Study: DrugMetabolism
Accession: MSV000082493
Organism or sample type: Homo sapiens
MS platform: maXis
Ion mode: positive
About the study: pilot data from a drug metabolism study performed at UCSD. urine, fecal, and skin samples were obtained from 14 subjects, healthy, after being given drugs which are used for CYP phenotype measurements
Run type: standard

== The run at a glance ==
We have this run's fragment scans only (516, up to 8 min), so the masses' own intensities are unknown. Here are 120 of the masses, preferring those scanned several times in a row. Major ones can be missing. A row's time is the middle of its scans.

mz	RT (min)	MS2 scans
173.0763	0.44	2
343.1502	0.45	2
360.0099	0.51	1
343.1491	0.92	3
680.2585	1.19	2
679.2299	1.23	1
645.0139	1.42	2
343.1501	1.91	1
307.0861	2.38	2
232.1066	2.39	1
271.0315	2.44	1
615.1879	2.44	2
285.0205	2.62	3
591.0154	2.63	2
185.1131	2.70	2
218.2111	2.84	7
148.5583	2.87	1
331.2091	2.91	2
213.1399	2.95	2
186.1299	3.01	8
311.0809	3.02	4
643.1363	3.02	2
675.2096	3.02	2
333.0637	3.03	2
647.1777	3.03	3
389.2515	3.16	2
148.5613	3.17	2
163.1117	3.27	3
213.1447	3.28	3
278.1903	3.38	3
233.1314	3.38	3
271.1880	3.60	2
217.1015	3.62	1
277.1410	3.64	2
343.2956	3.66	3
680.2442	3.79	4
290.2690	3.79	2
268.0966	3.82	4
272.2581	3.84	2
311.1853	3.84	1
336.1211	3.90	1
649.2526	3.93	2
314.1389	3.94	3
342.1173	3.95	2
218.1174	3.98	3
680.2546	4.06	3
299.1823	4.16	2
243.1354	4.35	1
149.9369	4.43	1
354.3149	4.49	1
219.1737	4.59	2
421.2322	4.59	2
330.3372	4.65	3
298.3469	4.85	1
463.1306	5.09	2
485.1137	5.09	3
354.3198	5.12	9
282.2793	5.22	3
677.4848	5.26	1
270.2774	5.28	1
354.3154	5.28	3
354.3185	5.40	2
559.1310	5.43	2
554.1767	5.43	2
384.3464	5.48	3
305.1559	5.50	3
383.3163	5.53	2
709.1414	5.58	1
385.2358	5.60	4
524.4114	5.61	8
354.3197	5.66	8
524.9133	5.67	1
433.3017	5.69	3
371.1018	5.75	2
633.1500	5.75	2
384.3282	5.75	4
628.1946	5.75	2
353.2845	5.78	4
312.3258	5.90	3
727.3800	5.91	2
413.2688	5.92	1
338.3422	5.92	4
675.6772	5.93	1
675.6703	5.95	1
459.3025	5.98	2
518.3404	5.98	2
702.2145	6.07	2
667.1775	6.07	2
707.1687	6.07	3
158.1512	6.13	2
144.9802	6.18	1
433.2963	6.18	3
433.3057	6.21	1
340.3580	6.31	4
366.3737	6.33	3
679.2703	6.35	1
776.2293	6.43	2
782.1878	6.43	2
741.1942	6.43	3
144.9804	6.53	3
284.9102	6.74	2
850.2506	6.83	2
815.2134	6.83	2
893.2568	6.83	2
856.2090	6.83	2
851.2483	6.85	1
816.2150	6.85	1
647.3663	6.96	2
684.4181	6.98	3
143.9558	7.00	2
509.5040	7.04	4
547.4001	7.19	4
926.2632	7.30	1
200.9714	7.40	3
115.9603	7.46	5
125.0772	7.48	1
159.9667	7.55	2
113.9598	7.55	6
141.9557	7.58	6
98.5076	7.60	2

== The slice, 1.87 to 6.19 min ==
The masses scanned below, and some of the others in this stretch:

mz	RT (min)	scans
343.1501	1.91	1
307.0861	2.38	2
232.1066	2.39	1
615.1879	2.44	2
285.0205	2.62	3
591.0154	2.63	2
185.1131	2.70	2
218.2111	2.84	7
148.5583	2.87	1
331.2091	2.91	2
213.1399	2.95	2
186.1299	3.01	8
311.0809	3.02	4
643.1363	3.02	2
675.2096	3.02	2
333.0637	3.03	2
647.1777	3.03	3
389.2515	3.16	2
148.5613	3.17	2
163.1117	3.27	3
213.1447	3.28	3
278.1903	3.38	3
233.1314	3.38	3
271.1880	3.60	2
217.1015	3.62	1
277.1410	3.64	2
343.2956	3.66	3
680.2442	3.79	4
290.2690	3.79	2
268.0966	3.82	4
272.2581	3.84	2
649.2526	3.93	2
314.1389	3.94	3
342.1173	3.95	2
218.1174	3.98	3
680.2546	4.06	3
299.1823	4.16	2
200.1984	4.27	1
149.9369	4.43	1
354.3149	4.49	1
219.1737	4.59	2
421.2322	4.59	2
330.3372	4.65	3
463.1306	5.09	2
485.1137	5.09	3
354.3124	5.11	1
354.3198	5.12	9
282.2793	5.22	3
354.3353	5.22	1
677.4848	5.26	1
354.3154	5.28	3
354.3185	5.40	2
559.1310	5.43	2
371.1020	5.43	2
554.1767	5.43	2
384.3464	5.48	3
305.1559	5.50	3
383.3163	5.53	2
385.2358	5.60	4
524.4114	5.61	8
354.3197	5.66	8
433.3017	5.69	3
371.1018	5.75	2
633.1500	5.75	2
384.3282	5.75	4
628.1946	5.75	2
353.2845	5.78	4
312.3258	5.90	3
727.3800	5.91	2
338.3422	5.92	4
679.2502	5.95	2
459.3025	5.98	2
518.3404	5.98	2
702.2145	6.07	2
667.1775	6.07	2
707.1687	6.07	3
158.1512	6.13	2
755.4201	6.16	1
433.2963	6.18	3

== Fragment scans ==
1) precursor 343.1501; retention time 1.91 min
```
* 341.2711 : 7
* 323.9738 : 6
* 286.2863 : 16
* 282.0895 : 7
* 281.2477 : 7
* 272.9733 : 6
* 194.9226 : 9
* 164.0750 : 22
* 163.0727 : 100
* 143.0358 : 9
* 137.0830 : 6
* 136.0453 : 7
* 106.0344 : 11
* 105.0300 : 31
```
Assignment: Composition C20H23O5+; not identified further. A better scan would help confirm this. Much of the strong signal is not assigned to this ion.

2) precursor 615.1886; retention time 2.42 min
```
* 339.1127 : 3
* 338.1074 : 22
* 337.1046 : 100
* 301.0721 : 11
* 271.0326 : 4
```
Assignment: Formula: undetermined. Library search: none.

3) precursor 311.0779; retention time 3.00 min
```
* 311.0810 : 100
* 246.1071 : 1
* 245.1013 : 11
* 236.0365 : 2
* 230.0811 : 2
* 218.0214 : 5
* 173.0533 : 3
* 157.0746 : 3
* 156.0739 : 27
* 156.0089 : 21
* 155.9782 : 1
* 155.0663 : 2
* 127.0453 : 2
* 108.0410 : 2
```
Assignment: Likely Sulfadimethoxine, COc1cc(NS(=O)(=O)c2ccc(N)cc2)nc(OC)n1 (C12H14N4O4S, [M+H]+).
Annotated peaks:
173.0533 = C6H9N2O4+
218.0214 = C6H8N3O4S+ (piece *S(=O)(=O)Nc1cc(OC)nc(OC)n1)
236.0365 = C11H10NO3S+ (loss of CH5N3O)
245.1013 = C12H13N4O2+ (loss of H2O2S)
311.0810 = precursor
Chance of each structure for C12H14N4O4S [M+H]+:
Sulfadimethoxine, COc1cc(NS(=O)(=O)c2ccc(N)cc2)nc(OC)n1, p=77%
sulphamoprine, COc1cc(OC)nc(NS(=O)(=O)c2ccc(N)cc2)n1, p=9%
Sulfadoxine, COc1ncnc(NS(=O)(=O)c2ccc(N)cc2)c1OC, p=5%
none of these, p=9%

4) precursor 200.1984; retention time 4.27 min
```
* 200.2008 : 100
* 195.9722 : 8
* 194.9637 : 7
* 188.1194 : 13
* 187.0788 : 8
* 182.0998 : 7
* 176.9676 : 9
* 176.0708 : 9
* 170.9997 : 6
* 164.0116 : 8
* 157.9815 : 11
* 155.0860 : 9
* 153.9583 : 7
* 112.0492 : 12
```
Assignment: Ion formula probably C12H26NO+. A better scan would help confirm this.

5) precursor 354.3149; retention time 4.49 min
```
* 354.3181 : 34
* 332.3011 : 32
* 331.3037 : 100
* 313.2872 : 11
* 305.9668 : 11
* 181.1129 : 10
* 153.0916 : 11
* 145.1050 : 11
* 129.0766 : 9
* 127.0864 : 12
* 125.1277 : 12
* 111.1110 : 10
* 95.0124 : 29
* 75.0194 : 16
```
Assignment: Ion formula probably C23H41NNa+. This ion alone may not settle the call. Much of the strong signal is not assigned to this ion.

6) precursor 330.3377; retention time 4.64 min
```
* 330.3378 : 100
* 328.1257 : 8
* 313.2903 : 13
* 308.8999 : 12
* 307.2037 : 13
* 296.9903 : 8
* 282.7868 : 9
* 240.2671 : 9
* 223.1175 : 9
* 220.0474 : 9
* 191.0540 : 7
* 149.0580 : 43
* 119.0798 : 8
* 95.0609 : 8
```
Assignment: Low-mass fragments fit 119.0798 C4H11N2O2+, 95.0609 C5H7N2+. Formula: undetermined. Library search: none.

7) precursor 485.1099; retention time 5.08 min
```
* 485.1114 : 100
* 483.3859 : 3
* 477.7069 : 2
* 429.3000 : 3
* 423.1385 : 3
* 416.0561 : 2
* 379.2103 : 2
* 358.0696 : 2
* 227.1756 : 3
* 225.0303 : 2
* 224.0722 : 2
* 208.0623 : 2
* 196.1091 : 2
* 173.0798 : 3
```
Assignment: Composition C23H21F3N2NaO3S+; not identified further. This ion alone may not settle the call.
Annotated peaks:
173.0798 = C9H14FS+
485.1114 = precursor

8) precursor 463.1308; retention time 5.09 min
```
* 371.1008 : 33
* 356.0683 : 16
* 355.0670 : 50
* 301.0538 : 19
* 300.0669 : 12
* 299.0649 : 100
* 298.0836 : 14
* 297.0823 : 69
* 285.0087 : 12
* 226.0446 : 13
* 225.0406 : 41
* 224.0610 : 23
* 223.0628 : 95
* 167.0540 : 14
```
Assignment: Formula: undetermined. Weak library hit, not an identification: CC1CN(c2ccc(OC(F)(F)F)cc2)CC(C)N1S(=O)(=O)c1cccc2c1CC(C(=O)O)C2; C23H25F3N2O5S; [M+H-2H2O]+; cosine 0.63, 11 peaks.

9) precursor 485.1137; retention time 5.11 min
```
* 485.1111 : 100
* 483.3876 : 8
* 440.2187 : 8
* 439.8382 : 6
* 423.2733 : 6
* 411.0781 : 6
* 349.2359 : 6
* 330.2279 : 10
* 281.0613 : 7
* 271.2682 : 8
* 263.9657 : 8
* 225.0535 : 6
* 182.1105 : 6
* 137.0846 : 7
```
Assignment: Composition C23H21F3N2NaO3S+; not identified further. This ion alone may not settle the call.

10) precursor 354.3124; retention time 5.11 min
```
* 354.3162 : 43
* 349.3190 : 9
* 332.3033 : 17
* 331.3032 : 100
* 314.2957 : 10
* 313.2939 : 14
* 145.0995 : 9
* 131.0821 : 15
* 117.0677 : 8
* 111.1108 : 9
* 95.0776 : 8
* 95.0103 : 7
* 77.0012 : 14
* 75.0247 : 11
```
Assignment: Composition C23H41NNa+; not identified further. This ion alone may not settle the call. Much of the strong signal is not assigned to this ion.

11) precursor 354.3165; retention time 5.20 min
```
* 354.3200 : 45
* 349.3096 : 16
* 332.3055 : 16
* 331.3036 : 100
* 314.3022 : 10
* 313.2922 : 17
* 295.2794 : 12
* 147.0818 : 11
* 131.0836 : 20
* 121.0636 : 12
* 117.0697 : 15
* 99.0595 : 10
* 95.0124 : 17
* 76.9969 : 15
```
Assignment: Low-mass fragments fit 117.0697 C9H9+. Formula: undetermined. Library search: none.

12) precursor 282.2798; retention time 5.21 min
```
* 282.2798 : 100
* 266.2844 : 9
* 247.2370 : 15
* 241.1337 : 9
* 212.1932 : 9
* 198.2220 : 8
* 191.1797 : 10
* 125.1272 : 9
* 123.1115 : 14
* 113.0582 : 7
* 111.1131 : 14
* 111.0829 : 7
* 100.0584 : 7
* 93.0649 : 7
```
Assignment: Composition C18H36NO+; not identified further. A better scan would help confirm this.

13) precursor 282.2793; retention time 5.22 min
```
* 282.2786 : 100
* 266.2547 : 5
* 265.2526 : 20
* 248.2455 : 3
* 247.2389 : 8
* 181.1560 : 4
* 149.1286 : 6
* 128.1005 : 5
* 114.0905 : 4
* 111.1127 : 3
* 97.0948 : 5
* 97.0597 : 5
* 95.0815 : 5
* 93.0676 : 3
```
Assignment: C18H36NO+; most likely C18H35NO as [M+H]+. No structure assigned.

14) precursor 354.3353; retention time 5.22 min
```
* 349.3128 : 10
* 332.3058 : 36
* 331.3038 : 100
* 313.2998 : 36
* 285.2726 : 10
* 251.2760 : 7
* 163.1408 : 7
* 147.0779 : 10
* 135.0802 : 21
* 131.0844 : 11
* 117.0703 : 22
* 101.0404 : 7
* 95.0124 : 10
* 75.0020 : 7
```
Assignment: Composition C22H44NO2+; not identified further. A better scan would help confirm this.

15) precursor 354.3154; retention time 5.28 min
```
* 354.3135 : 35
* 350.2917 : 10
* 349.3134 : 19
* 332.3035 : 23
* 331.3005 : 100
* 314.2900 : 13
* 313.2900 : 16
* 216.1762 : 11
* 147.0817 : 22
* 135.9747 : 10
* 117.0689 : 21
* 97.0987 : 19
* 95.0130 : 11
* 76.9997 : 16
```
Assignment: Low-mass fragments fit 95.0130 C5H3O2+. Formula: undetermined. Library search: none.

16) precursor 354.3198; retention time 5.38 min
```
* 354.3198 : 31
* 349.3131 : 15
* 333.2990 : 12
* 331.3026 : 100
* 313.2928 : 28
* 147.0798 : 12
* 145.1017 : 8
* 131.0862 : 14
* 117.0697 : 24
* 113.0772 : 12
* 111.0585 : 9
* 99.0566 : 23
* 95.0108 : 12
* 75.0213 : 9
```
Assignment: Low-mass fragments fit 117.0697 C9H9+, 99.0566 C4H7N2O+. Formula: undetermined. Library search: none.

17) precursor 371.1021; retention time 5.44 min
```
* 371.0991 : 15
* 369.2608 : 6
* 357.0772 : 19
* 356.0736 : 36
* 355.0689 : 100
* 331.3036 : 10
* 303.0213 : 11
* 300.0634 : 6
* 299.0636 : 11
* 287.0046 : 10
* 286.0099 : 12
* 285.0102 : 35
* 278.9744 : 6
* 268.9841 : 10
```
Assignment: Reads as siloxane background ion.

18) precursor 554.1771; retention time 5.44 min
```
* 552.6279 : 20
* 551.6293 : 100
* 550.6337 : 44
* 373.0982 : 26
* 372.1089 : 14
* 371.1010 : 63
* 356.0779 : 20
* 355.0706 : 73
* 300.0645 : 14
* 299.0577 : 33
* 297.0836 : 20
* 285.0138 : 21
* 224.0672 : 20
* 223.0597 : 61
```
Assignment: Reads as siloxane background ion.

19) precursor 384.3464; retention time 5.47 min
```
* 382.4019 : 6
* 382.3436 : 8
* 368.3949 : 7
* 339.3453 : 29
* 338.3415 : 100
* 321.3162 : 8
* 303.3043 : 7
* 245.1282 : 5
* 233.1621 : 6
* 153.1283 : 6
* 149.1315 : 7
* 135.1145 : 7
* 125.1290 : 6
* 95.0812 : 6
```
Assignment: Ion formula probably C23H46NO3+.
Annotated peaks:
135.1145 = C10H15+
149.1315 = C11H17+
153.1283 = C10H17O+
303.3043 = C22H39+
321.3162 = C22H41O+ (loss of CH5NO2)
338.3415 = C22H44NO+ (loss of CH2O2)

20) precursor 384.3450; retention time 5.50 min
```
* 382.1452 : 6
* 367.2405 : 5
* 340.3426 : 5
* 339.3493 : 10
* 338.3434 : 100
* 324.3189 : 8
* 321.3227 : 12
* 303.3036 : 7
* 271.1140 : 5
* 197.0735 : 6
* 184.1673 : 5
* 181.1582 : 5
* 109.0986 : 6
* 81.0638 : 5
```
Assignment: Ion formula probably C23H46NO3+.
Annotated peaks:
181.1582 = C12H21O+
184.1673 = C11H22NO+
303.3036 = C22H39+
338.3434 = C22H44NO+ (loss of CH2O2)

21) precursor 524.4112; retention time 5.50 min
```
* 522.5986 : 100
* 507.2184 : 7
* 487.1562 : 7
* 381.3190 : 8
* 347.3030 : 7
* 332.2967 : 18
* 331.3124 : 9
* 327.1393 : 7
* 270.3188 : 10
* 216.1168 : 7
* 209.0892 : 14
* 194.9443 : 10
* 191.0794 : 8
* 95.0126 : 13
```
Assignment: Low-mass fragments fit 95.0126 C5H3O2+. Formula: undetermined. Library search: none.

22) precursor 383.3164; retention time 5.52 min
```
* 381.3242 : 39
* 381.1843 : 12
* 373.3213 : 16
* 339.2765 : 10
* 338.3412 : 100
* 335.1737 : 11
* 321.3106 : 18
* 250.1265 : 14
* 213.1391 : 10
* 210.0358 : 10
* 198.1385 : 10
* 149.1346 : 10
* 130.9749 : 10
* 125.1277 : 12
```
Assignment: Composition C21H44NaO4+; not identified further. This ion alone may not settle the call. Much of the strong signal is not assigned to this ion.

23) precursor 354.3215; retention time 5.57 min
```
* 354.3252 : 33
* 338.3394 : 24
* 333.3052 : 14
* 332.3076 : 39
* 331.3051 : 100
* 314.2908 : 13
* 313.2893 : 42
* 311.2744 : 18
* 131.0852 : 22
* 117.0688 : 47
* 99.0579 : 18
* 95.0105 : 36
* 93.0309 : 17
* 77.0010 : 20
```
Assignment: Low-mass fragments fit 131.0852 C10H11+. Formula: undetermined. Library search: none.

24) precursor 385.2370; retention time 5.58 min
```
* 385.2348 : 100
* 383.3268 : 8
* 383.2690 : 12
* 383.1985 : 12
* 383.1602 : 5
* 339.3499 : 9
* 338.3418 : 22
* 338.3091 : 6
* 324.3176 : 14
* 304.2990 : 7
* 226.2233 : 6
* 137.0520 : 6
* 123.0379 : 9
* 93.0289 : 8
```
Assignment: Composition C22H34NaO4+; not identified further. This ion alone may not settle the call.

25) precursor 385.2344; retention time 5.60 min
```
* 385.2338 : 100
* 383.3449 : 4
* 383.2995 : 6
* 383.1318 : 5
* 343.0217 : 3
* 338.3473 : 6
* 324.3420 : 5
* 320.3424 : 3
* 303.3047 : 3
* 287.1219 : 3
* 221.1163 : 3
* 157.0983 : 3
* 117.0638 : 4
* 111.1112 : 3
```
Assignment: Ion formula probably C22H34NaO4+. This ion alone may not settle the call.

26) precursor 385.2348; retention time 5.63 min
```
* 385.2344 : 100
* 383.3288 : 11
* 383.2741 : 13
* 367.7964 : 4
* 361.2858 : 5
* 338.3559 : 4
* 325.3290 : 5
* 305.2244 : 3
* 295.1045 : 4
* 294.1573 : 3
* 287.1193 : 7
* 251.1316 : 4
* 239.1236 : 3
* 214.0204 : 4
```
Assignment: Ion formula probably C22H34NaO4+. This ion alone may not settle the call.

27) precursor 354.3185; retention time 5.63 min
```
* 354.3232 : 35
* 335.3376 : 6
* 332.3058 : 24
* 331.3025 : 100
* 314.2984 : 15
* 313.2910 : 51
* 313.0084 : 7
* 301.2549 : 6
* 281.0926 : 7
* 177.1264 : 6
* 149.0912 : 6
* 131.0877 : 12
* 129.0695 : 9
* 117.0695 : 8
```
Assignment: Low-mass fragments fit 129.0695 C10H9+, 117.0695 C9H9+. Formula: undetermined. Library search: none.

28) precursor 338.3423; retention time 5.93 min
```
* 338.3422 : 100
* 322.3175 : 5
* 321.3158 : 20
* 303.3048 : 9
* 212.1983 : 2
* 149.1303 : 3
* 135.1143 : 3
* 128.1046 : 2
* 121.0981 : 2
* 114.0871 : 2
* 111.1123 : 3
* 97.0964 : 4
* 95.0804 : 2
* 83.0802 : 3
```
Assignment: C22H44NO+; most likely C22H43NO as [M+H]+. No structure assigned. A better scan would help confirm this.
Annotated peaks:
149.1303 = C11H17+
212.1983 = C13H26NO+
303.3048 = C22H39+ (loss of H2O + NH3)
321.3158 = C22H41O+ (loss of NH3)
338.3422 = precursor

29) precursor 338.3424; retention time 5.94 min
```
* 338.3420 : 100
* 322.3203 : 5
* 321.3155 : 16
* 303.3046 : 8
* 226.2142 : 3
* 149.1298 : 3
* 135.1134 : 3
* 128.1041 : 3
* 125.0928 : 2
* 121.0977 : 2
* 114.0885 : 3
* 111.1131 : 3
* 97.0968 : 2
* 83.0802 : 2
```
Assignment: Composition C22H44NO+; not identified further. A better scan would help confirm this.

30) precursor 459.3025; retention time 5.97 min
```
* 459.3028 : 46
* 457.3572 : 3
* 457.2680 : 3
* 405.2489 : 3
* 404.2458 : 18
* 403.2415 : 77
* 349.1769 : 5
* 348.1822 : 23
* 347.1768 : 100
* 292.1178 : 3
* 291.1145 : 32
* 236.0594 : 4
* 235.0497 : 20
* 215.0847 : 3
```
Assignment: [M+H]+ of C28H43O3P; best candidate, uncertain: bis(2,4-ditert-butylphenyl) hydrogen phosphite, CC(C)(C)c1ccc(OP(O)Oc2ccc(C(C)(C)C)cc2C(C)(C)C)c(C(C)(C)C)c1. Class: Benzene and substituted derivatives.
Annotated peaks:
235.0497 = C12H12O3P+
291.1145 = C16H20O3P+
347.1768 = C20H28O3P+
403.2415 = C24H36O3P+ (loss of C4H8)
459.3028 = precursor
Chance of each structure for C28H43O3P [M+H]+:
bis(2,4-ditert-butylphenyl) hydrogen phosphite, CC(C)(C)c1ccc(OP(O)Oc2ccc(C(C)(C)C)cc2C(C)(C)C)c(C(C)(C)C)c1, p=53%
bis(2,6-ditert-butylphenyl) hydrogen phosphite, CC(C)(C)c1cccc(C(C)(C)C)c1OP(O)Oc1c(C(C)(C)C)cccc1C(C)(C)C, p=3%
none of these, p=44%

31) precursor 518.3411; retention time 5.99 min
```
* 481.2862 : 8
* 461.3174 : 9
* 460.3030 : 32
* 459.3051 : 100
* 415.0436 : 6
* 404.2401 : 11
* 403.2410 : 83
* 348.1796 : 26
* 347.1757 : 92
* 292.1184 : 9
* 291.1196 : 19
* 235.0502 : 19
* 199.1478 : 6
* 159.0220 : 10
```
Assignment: Ion formula probably C30H49NO4P+.
Annotated peaks:
199.1478 = C15H19+
235.0502 = C12H12O3P+
347.1757 = C20H28O3P+
459.3051 = C28H44O3P+ (loss of C2H5NO)
461.3174 = C28H46O3P+ (loss of C2H3NO)

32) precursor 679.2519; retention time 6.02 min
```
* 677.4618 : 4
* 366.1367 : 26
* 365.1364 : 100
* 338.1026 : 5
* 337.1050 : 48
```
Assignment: Formula: undetermined. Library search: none.

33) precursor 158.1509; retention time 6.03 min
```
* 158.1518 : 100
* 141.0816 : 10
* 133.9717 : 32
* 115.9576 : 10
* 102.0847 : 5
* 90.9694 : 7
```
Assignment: Reads as inorganic or metal-containing ion. A better scan would help confirm this.

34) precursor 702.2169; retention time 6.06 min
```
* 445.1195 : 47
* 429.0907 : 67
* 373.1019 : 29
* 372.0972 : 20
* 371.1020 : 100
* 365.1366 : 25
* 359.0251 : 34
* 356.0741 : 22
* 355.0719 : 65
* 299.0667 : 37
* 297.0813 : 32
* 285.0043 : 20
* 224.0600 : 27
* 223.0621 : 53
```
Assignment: Reads as siloxane background ion. A better scan would help confirm this.

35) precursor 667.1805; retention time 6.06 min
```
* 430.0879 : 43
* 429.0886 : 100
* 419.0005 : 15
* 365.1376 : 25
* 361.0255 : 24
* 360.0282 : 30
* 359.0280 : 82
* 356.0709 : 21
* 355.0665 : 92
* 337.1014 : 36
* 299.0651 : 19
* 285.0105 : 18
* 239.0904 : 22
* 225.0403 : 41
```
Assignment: Reads as siloxane background ion. A better scan would help confirm this.

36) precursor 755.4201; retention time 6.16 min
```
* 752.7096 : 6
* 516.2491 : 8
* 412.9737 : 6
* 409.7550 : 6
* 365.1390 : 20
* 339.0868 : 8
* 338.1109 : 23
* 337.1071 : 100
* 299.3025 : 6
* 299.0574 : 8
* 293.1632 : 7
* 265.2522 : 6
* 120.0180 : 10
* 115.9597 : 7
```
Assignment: Formula: undetermined. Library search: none.

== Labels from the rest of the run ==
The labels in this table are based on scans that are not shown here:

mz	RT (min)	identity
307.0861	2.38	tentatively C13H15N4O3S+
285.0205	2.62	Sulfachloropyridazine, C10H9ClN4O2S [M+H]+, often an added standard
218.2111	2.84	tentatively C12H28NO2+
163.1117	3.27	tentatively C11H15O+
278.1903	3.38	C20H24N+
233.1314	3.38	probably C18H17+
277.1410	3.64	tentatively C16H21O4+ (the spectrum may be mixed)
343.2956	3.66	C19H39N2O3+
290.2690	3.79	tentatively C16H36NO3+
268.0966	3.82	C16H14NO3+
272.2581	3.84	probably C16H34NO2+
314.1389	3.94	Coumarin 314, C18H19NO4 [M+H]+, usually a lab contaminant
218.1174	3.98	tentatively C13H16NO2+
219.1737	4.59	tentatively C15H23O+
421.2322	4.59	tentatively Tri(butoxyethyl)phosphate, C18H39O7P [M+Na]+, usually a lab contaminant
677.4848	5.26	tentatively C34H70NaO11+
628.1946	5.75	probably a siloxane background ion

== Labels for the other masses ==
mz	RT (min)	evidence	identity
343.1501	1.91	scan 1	probably C20H23O5+ (the spectrum may be mixed)
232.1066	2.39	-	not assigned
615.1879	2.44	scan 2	not assigned
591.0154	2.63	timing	probably [2M+Na]+ of the molecule that gives 285.0205 (Sulfachloropyridazine), often an added standard
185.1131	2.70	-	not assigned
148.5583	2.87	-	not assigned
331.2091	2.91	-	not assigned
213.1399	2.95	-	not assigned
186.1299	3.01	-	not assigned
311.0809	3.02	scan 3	likely Sulfadimethoxine, C12H14N4O4S [M+H]+, often an added standard
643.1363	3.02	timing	probably [2M+Na]+ of the molecule that gives 311.0809 (likely Sulfadimethoxine), often an added standard
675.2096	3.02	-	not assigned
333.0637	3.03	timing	probably [M+Na]+ of the molecule that gives 311.0809 (likely Sulfadimethoxine), often an added standard
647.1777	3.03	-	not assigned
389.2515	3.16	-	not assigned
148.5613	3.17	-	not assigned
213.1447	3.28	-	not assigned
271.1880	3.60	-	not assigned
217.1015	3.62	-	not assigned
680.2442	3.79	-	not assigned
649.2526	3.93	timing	probably [2M+Na]+ of the molecule that gives 314.1389 (Coumarin 314), usually a lab contaminant
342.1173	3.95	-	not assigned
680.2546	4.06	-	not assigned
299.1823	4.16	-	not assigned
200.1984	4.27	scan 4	tentatively C12H26NO+
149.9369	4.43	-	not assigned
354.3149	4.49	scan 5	tentatively C23H41NNa+ (the spectrum may be mixed)
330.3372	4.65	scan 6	not assigned
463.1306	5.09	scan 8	not assigned
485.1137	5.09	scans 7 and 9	probably C23H21F3N2NaO3S+
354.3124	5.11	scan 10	probably C23H41NNa+ (the spectrum may be mixed)
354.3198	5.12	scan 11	not assigned
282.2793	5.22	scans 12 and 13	probably C18H35NO [M+H]+
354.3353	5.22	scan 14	probably C22H44NO2+
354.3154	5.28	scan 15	not assigned
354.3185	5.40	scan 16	not assigned
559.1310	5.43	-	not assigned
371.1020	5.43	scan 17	probably a siloxane background ion
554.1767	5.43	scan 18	probably a siloxane background ion
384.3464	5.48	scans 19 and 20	tentatively C23H46NO3+
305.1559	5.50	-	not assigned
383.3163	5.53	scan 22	probably C21H44NaO4+ (the spectrum may be mixed)
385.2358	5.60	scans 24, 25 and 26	probably C22H34NaO4+
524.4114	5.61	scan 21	not assigned
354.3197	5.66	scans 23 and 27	not assigned
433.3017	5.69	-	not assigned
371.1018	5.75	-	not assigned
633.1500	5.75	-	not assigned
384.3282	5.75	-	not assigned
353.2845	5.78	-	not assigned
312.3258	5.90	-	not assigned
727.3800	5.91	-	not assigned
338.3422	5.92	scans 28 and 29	probably C22H43NO [M+H]+
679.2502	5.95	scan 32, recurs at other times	not assigned (perhaps background, or a peak's tail)
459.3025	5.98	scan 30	tentatively bis(2,4-ditert-butylphenyl) hydrogen phosphite, C28H43O3P [M+H]+, usually a lab contaminant
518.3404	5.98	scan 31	tentatively C30H49NO4P+
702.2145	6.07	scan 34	probably a siloxane background ion
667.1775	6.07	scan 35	probably a siloxane background ion
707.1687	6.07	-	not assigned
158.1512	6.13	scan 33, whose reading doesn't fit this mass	not assigned
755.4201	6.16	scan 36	not assigned
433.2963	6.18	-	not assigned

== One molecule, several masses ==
- At 2.62 min, 2 masses probably come from one molecule, Sulfachloropyridazine (C10H9ClN4O2S), often an added standard: 285.0205 [M+H]+ and 591.0154 [2M+Na]+.
- At 3.02 min, 3 masses probably come from one molecule, likely Sulfadimethoxine (C12H14N4O4S), often an added standard: 311.0809 [M+H]+, 333.0637 [M+Na]+ and 643.1363 [2M+Na]+.
- At 3.94 min, 2 masses probably come from one molecule, Coumarin 314 (C18H19NO4), usually a lab contaminant: 314.1389 [M+H]+ and 649.2526 [2M+Na]+.